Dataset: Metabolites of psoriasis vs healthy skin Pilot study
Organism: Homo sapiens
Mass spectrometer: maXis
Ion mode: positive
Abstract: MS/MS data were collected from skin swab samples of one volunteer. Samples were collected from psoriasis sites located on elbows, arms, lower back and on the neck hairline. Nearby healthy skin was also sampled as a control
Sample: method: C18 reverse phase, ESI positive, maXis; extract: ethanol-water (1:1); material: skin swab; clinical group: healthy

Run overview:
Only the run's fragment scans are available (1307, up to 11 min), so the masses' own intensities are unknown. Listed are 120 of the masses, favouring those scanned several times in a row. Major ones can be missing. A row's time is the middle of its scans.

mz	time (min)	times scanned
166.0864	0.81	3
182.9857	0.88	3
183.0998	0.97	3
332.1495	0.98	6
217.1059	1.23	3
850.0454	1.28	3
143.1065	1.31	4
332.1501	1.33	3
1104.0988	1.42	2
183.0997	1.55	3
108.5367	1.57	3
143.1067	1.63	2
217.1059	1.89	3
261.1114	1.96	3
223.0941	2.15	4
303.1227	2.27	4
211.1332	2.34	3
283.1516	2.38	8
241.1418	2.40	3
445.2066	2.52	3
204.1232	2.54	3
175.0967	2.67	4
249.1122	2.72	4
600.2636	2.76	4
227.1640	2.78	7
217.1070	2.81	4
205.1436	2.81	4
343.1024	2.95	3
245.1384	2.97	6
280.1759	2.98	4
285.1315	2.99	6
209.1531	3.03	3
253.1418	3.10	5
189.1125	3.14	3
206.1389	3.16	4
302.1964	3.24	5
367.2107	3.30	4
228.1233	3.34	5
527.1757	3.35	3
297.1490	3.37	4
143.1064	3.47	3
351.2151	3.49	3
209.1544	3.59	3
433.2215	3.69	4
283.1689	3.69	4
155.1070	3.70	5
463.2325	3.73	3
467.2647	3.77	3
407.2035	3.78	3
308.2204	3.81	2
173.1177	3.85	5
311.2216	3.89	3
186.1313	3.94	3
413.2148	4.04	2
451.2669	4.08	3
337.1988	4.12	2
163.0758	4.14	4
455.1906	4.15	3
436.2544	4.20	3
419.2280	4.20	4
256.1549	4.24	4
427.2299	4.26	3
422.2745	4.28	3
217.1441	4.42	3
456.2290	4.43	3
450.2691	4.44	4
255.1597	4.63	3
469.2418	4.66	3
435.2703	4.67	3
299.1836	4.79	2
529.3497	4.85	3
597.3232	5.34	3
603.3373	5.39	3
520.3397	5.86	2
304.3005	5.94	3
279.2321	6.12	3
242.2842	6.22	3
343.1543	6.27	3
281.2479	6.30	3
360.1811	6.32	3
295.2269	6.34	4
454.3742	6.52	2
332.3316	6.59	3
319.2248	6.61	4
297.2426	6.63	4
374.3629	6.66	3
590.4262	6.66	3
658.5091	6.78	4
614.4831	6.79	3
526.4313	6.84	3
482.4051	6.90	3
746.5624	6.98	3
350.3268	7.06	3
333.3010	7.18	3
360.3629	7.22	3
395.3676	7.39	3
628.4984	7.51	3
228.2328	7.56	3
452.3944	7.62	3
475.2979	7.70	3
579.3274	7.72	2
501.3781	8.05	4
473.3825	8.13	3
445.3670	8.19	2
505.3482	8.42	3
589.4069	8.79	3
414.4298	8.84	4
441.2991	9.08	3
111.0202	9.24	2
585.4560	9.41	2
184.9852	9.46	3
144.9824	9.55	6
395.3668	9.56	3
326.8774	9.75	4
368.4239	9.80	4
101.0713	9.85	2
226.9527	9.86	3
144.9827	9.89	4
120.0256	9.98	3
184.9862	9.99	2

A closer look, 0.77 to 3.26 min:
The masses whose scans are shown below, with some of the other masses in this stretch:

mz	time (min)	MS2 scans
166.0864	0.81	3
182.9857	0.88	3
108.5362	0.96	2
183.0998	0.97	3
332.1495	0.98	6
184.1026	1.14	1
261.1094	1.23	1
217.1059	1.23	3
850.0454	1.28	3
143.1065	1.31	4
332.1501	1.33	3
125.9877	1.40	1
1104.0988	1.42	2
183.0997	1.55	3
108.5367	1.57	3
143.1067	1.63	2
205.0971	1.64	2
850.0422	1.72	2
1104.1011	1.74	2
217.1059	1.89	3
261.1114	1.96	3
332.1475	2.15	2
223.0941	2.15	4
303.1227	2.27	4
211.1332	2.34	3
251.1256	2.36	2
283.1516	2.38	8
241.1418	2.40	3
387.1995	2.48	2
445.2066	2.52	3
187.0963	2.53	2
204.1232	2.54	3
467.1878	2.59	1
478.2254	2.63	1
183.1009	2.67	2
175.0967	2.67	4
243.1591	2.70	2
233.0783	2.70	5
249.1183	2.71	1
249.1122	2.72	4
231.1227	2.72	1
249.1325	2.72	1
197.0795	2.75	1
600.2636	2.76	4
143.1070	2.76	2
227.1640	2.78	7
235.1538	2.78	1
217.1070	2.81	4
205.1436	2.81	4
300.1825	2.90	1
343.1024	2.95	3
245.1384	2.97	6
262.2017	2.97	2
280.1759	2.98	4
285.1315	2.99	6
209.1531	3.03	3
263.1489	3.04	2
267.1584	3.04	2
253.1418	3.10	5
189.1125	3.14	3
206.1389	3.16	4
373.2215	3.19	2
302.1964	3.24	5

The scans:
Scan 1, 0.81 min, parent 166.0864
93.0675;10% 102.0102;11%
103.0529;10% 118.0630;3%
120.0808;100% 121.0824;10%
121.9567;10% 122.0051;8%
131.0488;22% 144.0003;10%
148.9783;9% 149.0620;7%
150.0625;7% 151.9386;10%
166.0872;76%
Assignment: Ion C9H12NO2+, likely [M+H]+ of C9H11NO2; structure open. Estimated probability 0.93.
Peak formulas, by exact mass: 120.0808 = C8H10N+ loss of CH2O2; 131.0488 = C9H7O+ loss of H2O + NH3; 166.0872 = C9H12NO2+ (precursor)
Ranked candidates: Phenylalanine, NC(Cc1ccccc1)C(=O)O as [M+H]+: 17%; Cinnamic acid, O=C(O)C=Cc1ccccc1 as [M+NH4]+: 3%; something else: 80%

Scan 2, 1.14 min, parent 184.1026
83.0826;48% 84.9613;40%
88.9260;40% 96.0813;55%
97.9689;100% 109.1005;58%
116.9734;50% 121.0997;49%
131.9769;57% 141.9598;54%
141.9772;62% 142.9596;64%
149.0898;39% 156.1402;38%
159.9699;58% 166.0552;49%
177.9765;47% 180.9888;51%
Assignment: By mass alone: 109.1005 C8H13+.

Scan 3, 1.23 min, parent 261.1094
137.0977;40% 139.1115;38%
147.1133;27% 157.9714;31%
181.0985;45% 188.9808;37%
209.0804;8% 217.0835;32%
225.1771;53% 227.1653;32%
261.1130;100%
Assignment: By mass alone: 147.1133 C6H15N2O2+, 139.1115 C9H15O+.

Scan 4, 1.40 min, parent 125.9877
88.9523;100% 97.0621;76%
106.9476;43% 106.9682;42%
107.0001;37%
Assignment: Reads as inorganic or metal-containing ion. Estimated probability 0.65.

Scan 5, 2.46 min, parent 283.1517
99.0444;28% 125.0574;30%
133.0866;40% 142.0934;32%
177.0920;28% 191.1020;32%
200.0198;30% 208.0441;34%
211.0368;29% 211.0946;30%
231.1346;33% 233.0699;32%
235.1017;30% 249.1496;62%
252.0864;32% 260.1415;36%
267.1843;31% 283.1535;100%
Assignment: By mass alone: 99.0444 C5H7O2+.

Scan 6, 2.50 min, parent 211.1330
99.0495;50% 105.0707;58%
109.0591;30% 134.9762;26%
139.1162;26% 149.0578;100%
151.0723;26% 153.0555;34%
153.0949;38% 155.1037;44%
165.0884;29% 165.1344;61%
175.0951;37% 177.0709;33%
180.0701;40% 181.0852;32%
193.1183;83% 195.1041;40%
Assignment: Ion formula probably C12H19O3+. Much of the strong signal is not assigned to this ion.

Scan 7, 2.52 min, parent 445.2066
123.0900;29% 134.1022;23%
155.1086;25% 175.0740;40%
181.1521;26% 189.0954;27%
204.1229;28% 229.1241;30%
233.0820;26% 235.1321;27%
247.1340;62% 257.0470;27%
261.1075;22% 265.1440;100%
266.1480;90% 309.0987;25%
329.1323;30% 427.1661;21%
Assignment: The ion is C21H33O10+. A better scan would help confirm this. Much of the strong signal is not assigned to this ion.

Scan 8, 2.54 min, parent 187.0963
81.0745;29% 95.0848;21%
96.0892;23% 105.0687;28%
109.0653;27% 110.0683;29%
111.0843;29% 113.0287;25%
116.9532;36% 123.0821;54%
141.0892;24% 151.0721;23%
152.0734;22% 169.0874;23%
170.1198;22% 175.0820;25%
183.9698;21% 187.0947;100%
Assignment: By mass alone: 109.0653 C7H9O+, 95.0848 C7H11+.

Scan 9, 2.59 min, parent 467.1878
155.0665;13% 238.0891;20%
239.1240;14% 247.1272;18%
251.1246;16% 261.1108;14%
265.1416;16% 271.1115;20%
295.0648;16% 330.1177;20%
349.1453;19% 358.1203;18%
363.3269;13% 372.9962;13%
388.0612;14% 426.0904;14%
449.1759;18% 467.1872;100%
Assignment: Ion formula probably C21H32NaO10+. Another ion of the same compound would help confirm this.

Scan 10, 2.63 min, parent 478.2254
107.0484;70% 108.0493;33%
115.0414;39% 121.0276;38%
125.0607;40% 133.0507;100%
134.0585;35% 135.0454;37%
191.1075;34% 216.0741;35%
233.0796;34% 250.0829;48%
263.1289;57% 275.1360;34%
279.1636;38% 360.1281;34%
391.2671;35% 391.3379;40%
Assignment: By mass alone: 133.0507 C6H5N4+.

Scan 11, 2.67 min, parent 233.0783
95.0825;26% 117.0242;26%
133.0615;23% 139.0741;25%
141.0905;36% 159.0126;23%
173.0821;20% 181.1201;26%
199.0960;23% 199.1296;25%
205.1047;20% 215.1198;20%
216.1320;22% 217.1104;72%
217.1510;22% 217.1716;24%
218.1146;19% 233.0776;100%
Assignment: Ion formula probably C11H14NaO4+. Another ion of the same compound would help confirm this. Much of the strong signal is not assigned to this ion.

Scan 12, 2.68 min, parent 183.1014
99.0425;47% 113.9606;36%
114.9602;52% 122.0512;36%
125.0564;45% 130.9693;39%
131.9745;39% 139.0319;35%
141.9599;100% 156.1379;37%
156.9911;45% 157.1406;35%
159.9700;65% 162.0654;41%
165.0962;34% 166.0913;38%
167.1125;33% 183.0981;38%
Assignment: Ion formula probably C10H15O3+. The call may need more than this one scan. Much of the strong signal is not assigned to this ion.

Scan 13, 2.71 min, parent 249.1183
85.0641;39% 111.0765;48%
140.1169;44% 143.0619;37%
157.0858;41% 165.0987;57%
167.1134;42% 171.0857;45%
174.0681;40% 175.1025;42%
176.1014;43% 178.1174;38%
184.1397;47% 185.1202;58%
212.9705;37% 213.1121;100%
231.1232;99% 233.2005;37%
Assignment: No confident match or formula.

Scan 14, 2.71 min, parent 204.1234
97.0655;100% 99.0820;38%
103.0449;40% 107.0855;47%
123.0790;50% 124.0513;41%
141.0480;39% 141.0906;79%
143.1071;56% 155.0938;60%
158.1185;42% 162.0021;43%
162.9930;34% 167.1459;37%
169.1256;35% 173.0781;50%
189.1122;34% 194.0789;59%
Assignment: The ion is C9H18NO4+.

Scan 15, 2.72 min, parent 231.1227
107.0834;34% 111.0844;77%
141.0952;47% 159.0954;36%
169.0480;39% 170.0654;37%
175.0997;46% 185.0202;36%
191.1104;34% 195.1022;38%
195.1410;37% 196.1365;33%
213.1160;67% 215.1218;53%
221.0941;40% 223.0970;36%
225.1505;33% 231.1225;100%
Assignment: Ion formula probably C11H19O5+. A better scan would help confirm this. Much of the strong signal is not assigned to this ion.

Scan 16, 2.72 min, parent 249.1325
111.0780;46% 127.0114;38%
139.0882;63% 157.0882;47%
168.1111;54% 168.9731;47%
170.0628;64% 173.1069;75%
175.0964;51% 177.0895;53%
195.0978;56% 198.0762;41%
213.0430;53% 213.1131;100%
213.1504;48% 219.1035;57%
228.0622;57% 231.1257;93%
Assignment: Ion formula probably C11H21O6+. Another ion of the same compound would help confirm this. Much of the strong signal is not assigned to this ion.

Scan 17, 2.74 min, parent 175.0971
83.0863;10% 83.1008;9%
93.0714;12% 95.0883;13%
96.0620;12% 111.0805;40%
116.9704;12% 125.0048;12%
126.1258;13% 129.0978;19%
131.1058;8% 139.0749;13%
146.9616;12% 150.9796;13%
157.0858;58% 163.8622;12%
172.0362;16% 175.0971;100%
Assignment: Ion C8H15O4+, likely [M+H]+ of C8H14O4; structure open.

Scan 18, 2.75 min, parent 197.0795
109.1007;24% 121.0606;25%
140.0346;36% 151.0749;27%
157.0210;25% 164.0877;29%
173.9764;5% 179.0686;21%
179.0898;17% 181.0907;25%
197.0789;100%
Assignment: Ion formula probably C8H14NaO4+. Another ion of the same compound would help confirm this.

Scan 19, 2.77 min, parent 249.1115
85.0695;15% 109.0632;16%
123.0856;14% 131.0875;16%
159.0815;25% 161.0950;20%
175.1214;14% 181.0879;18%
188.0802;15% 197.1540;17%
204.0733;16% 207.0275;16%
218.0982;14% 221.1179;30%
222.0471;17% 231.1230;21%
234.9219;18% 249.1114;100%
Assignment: Ion formula probably C14H17O4+. A better scan would help confirm this. Much of the strong signal is not assigned to this ion.

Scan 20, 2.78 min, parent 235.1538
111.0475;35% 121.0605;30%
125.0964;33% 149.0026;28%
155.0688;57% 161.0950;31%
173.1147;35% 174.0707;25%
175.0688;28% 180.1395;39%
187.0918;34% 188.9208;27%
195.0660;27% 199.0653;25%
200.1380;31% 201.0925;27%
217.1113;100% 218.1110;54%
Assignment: Unassigned.

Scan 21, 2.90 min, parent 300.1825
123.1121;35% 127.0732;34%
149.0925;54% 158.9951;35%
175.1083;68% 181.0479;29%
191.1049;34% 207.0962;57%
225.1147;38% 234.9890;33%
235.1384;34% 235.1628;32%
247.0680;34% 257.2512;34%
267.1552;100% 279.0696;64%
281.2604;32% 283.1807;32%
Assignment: Unknown.

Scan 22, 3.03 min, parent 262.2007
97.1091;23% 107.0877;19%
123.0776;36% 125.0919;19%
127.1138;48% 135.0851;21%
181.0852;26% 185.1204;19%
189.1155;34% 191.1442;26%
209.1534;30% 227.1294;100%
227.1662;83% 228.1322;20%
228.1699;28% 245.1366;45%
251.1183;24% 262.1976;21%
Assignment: Ion formula probably C13H28NO4+. A better scan would help confirm this. Much of the strong signal is not assigned to this ion.

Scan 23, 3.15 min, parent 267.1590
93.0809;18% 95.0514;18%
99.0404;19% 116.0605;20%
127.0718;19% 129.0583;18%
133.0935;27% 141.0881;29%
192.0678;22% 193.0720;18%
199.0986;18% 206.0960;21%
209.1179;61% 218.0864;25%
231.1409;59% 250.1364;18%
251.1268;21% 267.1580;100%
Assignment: Ion formula probably C15H23O4+. Much of the strong signal is not assigned to this ion.

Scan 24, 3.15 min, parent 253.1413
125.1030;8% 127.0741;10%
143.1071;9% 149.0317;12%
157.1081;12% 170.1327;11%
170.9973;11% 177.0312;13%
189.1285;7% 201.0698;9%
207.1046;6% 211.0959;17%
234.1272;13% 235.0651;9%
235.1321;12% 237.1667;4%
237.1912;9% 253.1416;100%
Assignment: Possibly a dimer of the ion at 127.0741. By mass alone: 157.1081 C6H13N4O+, 143.1071 C8H15O2+.

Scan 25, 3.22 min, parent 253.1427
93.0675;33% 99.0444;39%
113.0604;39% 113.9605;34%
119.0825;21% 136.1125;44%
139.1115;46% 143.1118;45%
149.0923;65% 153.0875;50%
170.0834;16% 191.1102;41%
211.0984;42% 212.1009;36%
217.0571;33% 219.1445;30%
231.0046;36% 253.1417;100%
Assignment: By mass alone: 139.1115 C9H15O+, 136.1125 C9H14N+, 113.0604 C6H9O2+, 99.0444 C5H7O2+.

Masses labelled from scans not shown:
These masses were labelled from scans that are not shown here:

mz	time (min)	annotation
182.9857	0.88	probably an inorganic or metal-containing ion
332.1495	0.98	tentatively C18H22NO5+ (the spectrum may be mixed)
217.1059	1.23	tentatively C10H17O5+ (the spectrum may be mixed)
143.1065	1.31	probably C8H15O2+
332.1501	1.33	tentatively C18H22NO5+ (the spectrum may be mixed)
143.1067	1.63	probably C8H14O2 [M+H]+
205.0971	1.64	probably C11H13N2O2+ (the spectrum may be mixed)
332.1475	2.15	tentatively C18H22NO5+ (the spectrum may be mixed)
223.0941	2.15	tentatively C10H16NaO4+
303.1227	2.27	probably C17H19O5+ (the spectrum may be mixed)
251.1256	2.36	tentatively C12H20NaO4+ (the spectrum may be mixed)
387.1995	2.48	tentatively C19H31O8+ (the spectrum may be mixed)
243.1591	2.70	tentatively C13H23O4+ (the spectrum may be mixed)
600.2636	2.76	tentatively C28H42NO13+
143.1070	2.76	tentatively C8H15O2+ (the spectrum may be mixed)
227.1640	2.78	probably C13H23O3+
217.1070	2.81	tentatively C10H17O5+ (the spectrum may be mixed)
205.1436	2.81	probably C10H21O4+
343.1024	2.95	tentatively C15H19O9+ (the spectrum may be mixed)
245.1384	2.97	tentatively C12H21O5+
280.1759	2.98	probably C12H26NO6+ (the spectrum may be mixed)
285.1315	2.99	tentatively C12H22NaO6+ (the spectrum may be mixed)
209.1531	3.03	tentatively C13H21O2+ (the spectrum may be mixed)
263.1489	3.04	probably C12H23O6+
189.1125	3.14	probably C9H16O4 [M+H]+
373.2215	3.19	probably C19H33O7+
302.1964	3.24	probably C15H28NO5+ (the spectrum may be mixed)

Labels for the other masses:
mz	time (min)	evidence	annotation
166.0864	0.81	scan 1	probably C9H11NO2 [M+H]+
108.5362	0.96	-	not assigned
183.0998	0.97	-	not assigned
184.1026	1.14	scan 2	not assigned
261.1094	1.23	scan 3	not assigned
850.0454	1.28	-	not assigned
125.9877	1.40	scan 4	probably an inorganic or metal-containing ion
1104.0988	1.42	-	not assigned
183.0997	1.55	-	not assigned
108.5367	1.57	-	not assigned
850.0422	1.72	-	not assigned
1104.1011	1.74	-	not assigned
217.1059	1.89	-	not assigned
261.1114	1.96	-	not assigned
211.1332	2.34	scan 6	tentatively C12H19O3+ (the spectrum may be mixed)
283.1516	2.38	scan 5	not assigned
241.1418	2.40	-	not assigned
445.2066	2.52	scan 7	probably C21H33O10+ (the spectrum may be mixed)
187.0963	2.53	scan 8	not assigned
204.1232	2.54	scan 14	probably C9H18NO4+
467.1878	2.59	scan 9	tentatively C21H32NaO10+
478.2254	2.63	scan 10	not assigned
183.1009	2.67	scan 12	tentatively C10H15O3+ (the spectrum may be mixed)
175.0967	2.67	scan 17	probably C8H14O4 [M+H]+
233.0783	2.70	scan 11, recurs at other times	tentatively C11H14NaO4+ (the spectrum may be mixed) (perhaps background, or a peak's tail)
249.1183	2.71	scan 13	not assigned
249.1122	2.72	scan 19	tentatively C14H17O4+ (the spectrum may be mixed)
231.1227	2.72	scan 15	tentatively C11H19O5+ (the spectrum may be mixed)
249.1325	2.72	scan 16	tentatively C11H21O6+ (the spectrum may be mixed)
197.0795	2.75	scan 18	tentatively C8H14NaO4+
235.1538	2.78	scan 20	not assigned
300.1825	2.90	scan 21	not assigned
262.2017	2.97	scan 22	tentatively C13H28NO4+ (the spectrum may be mixed)
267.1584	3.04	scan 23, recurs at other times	tentatively C15H23O4+ (the spectrum may be mixed) (perhaps background, or a peak's tail)
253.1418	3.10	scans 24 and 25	not assigned
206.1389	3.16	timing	probably [M+NH4]+ of the molecule that gives 189.1125 (C9H16O4)

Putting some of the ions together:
- At 3.14 min, 2 masses probably come from one molecule, C9H16O4: 189.1125 [M+H]+ and 206.1389 [M+NH4]+.